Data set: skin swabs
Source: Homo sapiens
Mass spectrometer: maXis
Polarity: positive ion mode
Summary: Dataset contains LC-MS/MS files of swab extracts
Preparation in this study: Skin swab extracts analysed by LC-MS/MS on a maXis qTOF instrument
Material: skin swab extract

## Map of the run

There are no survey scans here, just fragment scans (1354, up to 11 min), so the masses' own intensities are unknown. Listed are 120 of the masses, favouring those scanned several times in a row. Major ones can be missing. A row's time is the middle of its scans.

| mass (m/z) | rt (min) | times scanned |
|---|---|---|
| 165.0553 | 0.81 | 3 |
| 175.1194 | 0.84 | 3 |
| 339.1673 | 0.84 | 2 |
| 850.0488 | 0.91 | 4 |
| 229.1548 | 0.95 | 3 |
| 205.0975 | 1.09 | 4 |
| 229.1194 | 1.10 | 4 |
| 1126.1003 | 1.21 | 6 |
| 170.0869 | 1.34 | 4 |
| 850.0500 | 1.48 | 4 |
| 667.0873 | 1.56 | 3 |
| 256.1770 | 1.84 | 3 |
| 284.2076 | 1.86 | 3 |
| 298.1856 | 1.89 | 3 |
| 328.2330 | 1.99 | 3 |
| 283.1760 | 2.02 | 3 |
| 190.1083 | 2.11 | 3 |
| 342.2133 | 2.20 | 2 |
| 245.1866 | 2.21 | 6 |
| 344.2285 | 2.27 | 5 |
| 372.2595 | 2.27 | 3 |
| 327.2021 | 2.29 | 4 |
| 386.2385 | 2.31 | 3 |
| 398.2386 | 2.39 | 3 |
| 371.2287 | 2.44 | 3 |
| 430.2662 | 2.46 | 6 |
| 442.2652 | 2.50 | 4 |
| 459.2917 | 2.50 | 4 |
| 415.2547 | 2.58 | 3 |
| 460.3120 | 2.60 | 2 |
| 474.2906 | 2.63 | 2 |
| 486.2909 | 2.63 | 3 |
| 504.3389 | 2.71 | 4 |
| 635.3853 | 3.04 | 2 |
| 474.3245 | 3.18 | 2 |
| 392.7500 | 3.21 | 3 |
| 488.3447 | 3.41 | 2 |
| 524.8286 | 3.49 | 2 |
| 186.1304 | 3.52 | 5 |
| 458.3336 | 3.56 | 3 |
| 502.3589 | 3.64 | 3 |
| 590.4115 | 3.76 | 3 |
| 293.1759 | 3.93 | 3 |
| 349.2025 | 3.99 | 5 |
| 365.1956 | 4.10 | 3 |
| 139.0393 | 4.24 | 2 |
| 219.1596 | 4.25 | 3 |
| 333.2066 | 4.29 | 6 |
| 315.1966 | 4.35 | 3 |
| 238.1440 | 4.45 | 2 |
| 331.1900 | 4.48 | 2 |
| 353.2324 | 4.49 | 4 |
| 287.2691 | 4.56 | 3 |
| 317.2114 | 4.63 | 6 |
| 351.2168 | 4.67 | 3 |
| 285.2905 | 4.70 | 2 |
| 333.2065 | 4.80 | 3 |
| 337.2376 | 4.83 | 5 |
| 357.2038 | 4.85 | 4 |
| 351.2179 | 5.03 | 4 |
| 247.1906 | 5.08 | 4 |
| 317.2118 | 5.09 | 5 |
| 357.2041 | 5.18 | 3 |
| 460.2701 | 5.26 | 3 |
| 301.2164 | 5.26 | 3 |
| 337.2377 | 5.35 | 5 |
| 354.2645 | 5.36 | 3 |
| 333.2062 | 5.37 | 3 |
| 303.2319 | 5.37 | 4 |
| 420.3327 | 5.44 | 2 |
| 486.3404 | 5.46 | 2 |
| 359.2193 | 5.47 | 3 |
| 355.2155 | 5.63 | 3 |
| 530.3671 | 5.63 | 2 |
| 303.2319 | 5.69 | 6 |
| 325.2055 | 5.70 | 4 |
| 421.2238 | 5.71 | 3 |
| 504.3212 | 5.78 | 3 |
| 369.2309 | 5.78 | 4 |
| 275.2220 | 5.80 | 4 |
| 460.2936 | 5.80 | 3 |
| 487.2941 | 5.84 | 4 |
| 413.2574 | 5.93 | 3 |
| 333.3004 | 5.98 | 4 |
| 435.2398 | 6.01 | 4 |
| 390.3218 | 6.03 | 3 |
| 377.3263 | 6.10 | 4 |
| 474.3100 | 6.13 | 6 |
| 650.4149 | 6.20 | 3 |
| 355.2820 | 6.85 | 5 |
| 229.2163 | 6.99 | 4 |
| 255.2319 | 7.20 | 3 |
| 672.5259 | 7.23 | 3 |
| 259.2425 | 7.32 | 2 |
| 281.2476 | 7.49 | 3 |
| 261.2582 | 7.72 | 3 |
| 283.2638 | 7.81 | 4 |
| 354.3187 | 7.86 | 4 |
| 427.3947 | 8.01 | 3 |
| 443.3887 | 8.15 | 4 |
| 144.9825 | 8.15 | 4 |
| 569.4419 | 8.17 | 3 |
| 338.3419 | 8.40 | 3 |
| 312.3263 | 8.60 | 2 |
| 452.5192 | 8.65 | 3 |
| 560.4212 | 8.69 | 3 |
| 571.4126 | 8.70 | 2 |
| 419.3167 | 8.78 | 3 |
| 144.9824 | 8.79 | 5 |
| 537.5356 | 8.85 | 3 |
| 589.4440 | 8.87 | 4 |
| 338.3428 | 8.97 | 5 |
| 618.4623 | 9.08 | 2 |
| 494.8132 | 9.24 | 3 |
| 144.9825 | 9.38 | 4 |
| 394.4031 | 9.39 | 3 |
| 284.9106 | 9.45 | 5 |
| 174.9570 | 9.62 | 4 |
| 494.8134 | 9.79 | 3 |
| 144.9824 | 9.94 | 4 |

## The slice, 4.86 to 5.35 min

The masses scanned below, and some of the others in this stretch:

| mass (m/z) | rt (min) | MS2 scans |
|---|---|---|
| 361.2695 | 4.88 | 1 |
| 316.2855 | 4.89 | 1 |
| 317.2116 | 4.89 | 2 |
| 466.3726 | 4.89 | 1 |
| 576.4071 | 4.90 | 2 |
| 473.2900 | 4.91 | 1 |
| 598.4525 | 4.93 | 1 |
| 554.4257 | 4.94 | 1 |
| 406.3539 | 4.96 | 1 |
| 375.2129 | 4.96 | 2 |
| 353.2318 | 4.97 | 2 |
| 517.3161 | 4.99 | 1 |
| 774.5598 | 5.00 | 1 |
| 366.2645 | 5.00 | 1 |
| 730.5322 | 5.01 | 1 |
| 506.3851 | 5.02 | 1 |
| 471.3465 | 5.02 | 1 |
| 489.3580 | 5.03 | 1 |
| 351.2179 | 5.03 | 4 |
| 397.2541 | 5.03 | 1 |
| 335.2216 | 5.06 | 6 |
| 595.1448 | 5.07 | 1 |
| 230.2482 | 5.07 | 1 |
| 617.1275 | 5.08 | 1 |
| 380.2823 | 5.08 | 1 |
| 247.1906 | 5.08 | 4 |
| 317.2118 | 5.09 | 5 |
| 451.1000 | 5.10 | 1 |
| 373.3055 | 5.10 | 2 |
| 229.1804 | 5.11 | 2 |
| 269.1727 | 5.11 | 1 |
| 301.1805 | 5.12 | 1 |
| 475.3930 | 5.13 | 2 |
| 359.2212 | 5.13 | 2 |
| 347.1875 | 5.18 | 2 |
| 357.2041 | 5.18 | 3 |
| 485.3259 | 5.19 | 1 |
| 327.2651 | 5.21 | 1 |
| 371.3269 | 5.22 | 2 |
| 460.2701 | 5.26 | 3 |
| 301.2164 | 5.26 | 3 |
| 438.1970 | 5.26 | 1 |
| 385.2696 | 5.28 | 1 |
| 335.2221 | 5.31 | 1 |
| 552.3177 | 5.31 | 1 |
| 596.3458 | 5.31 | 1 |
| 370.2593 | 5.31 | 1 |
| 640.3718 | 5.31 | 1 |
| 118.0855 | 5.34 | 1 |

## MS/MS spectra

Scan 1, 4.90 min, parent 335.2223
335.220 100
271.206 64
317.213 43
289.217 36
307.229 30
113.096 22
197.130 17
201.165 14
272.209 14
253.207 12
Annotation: The ion is C20H31O4+. (p = 1.00).
Assigned peaks: m/z 335.220 C20H31O4+ (precursor) | m/z 317.213 C20H29O3+ | m/z 307.229 C19H31O3+ | m/z 289.217 C19H29O2+ | m/z 271.206 C19H27O+ | m/z 201.165 C15H21+ | m/z 113.096 C7H13O+

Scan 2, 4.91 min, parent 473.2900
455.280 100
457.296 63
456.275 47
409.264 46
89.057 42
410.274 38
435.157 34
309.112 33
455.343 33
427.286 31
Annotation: Neutral losses: H2O to 455.280, CH2O2 to 427.286. No formula scored well. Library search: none.

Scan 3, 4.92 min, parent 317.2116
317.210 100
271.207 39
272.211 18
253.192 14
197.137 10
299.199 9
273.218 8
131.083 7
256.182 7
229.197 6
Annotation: The ion is C20H29O3+. (p = 0.95).
Assigned peaks: m/z 317.210 C20H29O3+ (precursor) | m/z 299.199 C20H27O2+ | m/z 273.218 C19H29O+ | m/z 271.207 C19H27O+ | m/z 253.192 C19H25+ | m/z 229.197 C17H25+

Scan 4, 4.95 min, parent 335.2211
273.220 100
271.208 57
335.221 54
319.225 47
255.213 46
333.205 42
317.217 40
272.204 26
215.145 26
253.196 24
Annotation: Likely formula C20H30O4 ([M+H]+, ion C20H31O4+). (p = 0.73).
Assigned peaks: m/z 335.221 C20H31O4+ (precursor) | m/z 273.220 C19H29O+ | m/z 271.208 C19H27O+ | m/z 255.213 C19H27+ | m/z 253.196 C19H25+ | m/z 215.145 C15H19O+

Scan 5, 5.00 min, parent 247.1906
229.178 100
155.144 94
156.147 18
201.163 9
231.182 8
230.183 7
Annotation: A weak lead: MG 10:0, C13H26O4, [M+H]+. (p = 0.69).
Assigned peaks: m/z 229.178 C13H25O3+ | m/z 155.144 C10H19O+

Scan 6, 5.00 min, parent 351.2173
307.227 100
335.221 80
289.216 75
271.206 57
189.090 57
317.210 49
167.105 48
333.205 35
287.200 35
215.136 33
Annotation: The ion is C20H31O5+. (p = 0.92).
Assigned peaks: m/z 333.205 C20H29O4+ | m/z 307.227 C19H31O3+ | m/z 289.216 C19H29O2+ | m/z 287.200 C19H27O2+ | m/z 271.206 C19H27O+ | m/z 189.090 C12H13O2+ | m/z 167.105 C10H15O2+

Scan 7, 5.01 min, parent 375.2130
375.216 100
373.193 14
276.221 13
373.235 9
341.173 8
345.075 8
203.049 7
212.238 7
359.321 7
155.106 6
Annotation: The ion is C20H32NaO5+. This ion alone may not settle the call.

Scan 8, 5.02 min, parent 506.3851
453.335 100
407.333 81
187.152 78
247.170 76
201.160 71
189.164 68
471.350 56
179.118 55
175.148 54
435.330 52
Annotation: Ion formula probably C30H52NO5+. (p = 0.73).
Assigned peaks: m/z 471.350 C30H47O4+ | m/z 453.335 C30H45O3+ | m/z 435.330 C30H43O2+ | m/z 407.333 C29H43O+ | m/z 247.170 C16H23O2+ | m/z 189.164 C14H21+ | m/z 175.148 C13H19+

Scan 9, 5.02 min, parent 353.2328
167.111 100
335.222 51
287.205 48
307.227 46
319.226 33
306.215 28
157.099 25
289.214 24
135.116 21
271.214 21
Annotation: Ion formula probably C20H33O5+.

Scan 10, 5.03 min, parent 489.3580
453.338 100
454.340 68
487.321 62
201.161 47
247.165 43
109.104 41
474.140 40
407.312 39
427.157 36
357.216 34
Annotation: Ion formula probably C30H49O5+. Some main peaks are unassigned, so the spectrum may be mixed.

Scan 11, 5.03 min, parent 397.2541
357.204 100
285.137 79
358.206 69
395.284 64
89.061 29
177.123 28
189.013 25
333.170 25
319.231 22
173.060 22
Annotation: By mass alone: 89.061 C4H9O2+. No formula scored well. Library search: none.

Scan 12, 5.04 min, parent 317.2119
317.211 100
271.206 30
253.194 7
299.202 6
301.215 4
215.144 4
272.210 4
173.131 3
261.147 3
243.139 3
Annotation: Likely formula C20H28O3 ([M+H]+, ion C20H29O3+). (p = 0.84).
Candidates for C20H28O3 [M+H]+, with the chance of each: 7-oxo-13-epi-pimara-8,15-dien-18-oic acid, C=CC1(C)CCC2=C(C1)C(=O)CC1C(C)(C(=O)O)CCCC21C 23% | C=CC1(C)CCC2=C(CCC3C(C)(C(=O)O)CCCC23C)C1=O 7% | Rosenonolactone, C=CC1(C)CCC2(C)C(C1)C(=O)CC1C3(C)CCCC12OC3=O 5% | not listed 65%
Assigned peaks: m/z 317.211 C20H29O3+ (precursor) | m/z 299.202 C20H27O2+ | m/z 271.206 C19H27O+ | m/z 261.147 C16H21O3+ | m/z 253.194 C19H25+ | m/z 243.139 C16H19O2+ | m/z 215.144 C15H19O+ | m/z 173.131 C13H17+

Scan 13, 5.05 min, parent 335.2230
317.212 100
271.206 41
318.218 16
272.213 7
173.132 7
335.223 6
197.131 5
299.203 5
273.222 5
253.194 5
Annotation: The ion is C20H31O4+. (p = 1.00).
Assigned peaks: m/z 335.223 C20H31O4+ (precursor) | m/z 317.212 C20H29O3+ | m/z 299.203 C20H27O2+ | m/z 273.222 C19H29O+ | m/z 271.206 C19H27O+ | m/z 253.194 C19H25+ | m/z 173.132 C13H17+

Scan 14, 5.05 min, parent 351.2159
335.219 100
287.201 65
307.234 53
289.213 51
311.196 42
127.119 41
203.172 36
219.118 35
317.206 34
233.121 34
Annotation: The ion is C20H31O5+. Some main peaks are unassigned, so the spectrum may be mixed.

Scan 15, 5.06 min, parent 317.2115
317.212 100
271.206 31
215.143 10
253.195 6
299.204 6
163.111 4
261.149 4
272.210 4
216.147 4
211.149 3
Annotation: The ion is C20H29O3+. (p = 1.00).
Assigned peaks: m/z 317.212 C20H29O3+ (precursor) | m/z 299.204 C20H27O2+ | m/z 271.206 C19H27O+ | m/z 261.149 C16H21O3+ | m/z 253.195 C19H25+ | m/z 215.143 C15H19O+ | m/z 211.149 C16H19+ | m/z 163.111 C11H15O+

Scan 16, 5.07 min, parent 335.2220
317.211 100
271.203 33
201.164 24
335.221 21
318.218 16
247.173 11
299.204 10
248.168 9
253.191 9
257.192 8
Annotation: The ion is C20H31O4+. (p = 0.99).
Assigned peaks: m/z 335.221 C20H31O4+ (precursor) | m/z 317.211 C20H29O3+ | m/z 299.204 C20H27O2+ | m/z 271.203 C19H27O+ | m/z 257.192 C18H25O+ | m/z 201.164 C15H21+

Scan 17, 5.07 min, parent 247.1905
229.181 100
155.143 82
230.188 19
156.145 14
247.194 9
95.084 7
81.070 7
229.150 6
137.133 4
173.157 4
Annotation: A weak lead: MG 10:0, C13H26O4, [M+H]+. (p = 0.69).
Assigned peaks: m/z 229.181 C13H25O3+ | m/z 155.143 C10H19O+ | m/z 137.133 C10H17+ | m/z 95.084 C7H11+ | m/z 81.070 C6H9+

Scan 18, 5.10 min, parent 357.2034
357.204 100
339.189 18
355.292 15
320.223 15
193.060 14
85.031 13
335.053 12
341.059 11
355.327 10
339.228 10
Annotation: Ion formula probably C20H30NaO4+. This scan alone may not settle the call.

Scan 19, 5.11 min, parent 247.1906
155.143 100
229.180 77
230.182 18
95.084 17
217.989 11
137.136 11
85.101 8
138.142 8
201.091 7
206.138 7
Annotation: A weak lead: MG 10:0, C13H26O4, [M+H]+. (p = 0.68).
Assigned peaks: m/z 229.180 C13H25O3+ | m/z 155.143 C10H19O+ | m/z 95.084 C7H11+ | m/z 85.101 C6H13+

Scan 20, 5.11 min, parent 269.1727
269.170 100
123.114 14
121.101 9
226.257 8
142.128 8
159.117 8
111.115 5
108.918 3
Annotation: Appears at about the same time as scan 5, and together they fit one molecule, C13H26O4, as [M+H]+ there and [M+Na]+ here. Likely the lipid MG 10:0 (C13H26O4, [M+Na]+). This ion alone may not settle the call. (p = 0.79).
Assigned peaks: m/z 269.170 C13H26NaO4+ (precursor) | m/z 159.117 C12H15+ | m/z 121.101 C9H13+ | m/z 111.115 C8H15+

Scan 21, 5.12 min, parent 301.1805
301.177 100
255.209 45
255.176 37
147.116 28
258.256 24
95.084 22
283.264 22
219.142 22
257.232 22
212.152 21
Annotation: Ion formula probably C19H25O3+. This scan alone may not settle the call.

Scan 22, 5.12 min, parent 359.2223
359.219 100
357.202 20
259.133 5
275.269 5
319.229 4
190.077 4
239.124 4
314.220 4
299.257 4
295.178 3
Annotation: The ion is C20H32NaO4+. This ion alone may not settle the call.

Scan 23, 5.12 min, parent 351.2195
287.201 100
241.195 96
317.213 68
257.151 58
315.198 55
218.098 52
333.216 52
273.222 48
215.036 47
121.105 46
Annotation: Neutral losses: 2 H2O to 315.198, CH2O2 + H2O to 287.201. No formula scored well. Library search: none.

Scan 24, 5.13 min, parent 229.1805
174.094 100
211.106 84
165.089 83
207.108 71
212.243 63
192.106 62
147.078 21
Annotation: Ion formula probably C13H25O3+. This scan alone may not settle the call.

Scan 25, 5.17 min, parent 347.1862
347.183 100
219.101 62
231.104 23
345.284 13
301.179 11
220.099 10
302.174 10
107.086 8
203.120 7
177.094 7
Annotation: The ion is C20H27O5+. (p = 0.93).
Assigned peaks: m/z 347.183 C20H27O5+ (precursor) | m/z 301.179 C19H25O3+ | m/z 231.104 C14H15O3+ | m/z 219.101 C13H15O3+ | m/z 107.086 C8H11+

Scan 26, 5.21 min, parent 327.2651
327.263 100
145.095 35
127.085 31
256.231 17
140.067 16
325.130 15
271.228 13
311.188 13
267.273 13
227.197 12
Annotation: Ion formula probably C18H35N2O3+. This scan alone may not settle the call.

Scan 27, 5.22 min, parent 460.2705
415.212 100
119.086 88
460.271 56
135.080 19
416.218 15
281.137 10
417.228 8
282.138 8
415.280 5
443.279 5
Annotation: Ion formula probably C26H38NO6+. (p = 0.59).
Assigned peaks: m/z 460.271 C26H38NO6+ (precursor) | m/z 417.228 C24H33O6+ | m/z 415.212 C24H31O6+ | m/z 281.137 C15H21O5+ | m/z 135.080 C9H11O+ | m/z 119.086 C9H11+

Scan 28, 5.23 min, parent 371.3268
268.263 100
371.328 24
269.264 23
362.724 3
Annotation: Ion formula probably C21H43N2O3+. This ion alone may not settle the call. (p = 0.60).
Assigned peaks: m/z 371.328 C21H43N2O3+ (precursor) | m/z 268.263 C17H34NO+

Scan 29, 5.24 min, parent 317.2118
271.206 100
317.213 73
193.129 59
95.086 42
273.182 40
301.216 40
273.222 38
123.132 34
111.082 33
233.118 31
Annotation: Ion formula probably C20H29O3+. Some main peaks are unassigned, so the spectrum may be mixed.

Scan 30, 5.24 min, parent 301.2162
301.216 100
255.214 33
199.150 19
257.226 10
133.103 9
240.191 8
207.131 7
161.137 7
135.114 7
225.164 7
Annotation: The ion is C20H29O2+. This scan alone may not settle the call.

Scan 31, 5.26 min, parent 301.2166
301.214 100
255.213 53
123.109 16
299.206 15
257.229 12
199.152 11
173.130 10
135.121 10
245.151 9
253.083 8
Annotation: Likely formula C20H28O2 ([M+H]+, ion C20H29O2+).

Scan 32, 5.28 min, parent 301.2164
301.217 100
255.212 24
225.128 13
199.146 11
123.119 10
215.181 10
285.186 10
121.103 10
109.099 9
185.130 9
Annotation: The ion is C20H29O2+. (p = 0.92).
Assigned peaks: m/z 301.217 C20H29O2+ (precursor) | m/z 285.186 C19H25O2+ | m/z 255.212 C19H27+ | m/z 215.181 C16H23+ | m/z 199.146 C15H19+ | m/z 185.130 C14H17+ | m/z 109.099 C8H13+

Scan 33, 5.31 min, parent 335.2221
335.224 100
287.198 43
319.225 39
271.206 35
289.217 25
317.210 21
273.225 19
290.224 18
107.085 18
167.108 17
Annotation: The ion is C20H31O4+. (p = 0.99).
Assigned peaks: m/z 335.224 C20H31O4+ (precursor) | m/z 317.210 C20H29O3+ | m/z 289.217 C19H29O2+ | m/z 287.198 C19H27O2+ | m/z 271.206 C19H27O+ | m/z 167.108 C10H15O2+ | m/z 107.085 C8H11+

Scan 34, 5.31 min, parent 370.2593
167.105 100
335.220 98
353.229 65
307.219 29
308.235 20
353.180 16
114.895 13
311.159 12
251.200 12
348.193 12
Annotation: The ion is C20H36NO5+. (p = 0.94).
Assigned peaks: m/z 353.229 C20H33O5+ | m/z 335.220 C20H31O4+ | m/z 251.200 C16H27O2+ | m/z 167.105 C10H15O2+

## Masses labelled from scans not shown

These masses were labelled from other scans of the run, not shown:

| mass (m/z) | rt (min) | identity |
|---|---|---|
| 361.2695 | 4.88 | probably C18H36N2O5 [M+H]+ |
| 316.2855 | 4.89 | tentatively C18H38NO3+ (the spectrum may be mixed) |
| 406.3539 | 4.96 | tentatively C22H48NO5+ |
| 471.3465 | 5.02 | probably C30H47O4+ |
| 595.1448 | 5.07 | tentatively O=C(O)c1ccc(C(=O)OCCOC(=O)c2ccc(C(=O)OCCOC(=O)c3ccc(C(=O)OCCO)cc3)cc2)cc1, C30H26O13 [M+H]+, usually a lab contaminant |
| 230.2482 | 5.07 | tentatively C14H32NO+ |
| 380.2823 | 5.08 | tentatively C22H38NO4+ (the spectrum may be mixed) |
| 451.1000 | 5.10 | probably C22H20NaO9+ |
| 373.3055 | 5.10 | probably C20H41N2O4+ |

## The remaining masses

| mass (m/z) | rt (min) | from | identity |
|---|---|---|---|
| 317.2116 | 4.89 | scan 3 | C20H29O3+ |
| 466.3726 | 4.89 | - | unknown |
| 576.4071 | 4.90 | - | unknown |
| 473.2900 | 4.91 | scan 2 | unknown |
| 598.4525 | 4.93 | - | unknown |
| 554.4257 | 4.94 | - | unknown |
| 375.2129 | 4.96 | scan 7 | probably C20H32NaO5+ |
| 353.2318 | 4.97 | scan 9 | tentatively C20H33O5+ |
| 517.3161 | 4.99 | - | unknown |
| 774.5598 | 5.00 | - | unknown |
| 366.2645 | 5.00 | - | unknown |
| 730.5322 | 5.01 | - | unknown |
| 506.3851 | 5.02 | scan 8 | tentatively C30H52NO5+ |
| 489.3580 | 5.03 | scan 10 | tentatively C30H49O5+ (the spectrum may be mixed) |
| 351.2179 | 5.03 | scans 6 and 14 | C20H31O5+ |
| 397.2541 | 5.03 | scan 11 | unknown |
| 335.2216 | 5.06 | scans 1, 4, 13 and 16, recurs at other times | probably C20H30O4 [M+H]+ (perhaps background, or a peak's tail) |
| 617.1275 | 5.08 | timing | probably [M+Na]+ of the molecule that gives 595.1448 (C30H26O13), usually a lab contaminant |
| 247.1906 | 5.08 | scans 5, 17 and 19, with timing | probably [M+H]+ of the molecule that gives 269.1727 (likely MG 10:0) |
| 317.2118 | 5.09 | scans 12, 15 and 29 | probably C20H28O3 [M+H]+ |
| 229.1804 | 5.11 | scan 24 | tentatively C13H25O3+ |
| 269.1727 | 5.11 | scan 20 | likely MG 10:0, C13H26O4 [M+Na]+ |
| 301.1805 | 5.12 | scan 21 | tentatively C19H25O3+ |
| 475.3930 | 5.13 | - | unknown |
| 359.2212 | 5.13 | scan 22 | probably C20H32NaO4+ |
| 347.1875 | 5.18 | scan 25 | C20H27O5+ |
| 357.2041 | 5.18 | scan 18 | tentatively C20H30NaO4+ |
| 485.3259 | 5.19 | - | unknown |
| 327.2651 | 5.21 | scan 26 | tentatively C18H35N2O3+ |
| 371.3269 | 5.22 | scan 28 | tentatively C21H43N2O3+ |
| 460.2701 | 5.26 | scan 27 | tentatively C26H38NO6+ |
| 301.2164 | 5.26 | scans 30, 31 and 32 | probably C20H28O2 [M+H]+ |
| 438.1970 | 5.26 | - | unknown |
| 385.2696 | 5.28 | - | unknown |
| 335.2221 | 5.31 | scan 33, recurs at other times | C20H31O4+ (perhaps background, or a peak's tail) |
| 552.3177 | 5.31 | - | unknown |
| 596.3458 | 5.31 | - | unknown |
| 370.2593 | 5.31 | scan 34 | C20H36NO5+ |
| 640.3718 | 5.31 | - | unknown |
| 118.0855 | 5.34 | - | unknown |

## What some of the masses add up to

- At 5.07 min, 2 masses probably come from one molecule, tentatively O=C(O)c1ccc(C(=O)OCCOC(=O)c2ccc(C(=O)OCCOC(=O)c3ccc(C(=O)OCCO)cc3)cc2)cc1 (C30H26O13), usually a lab contaminant: 595.1448 [M+H]+ and 617.1275 [M+Na]+.
- At 5.11 min, 2 masses probably come from one molecule, likely MG 10:0 (C13H26O4): 269.1727 [M+Na]+ and 247.1906 [M+H]+.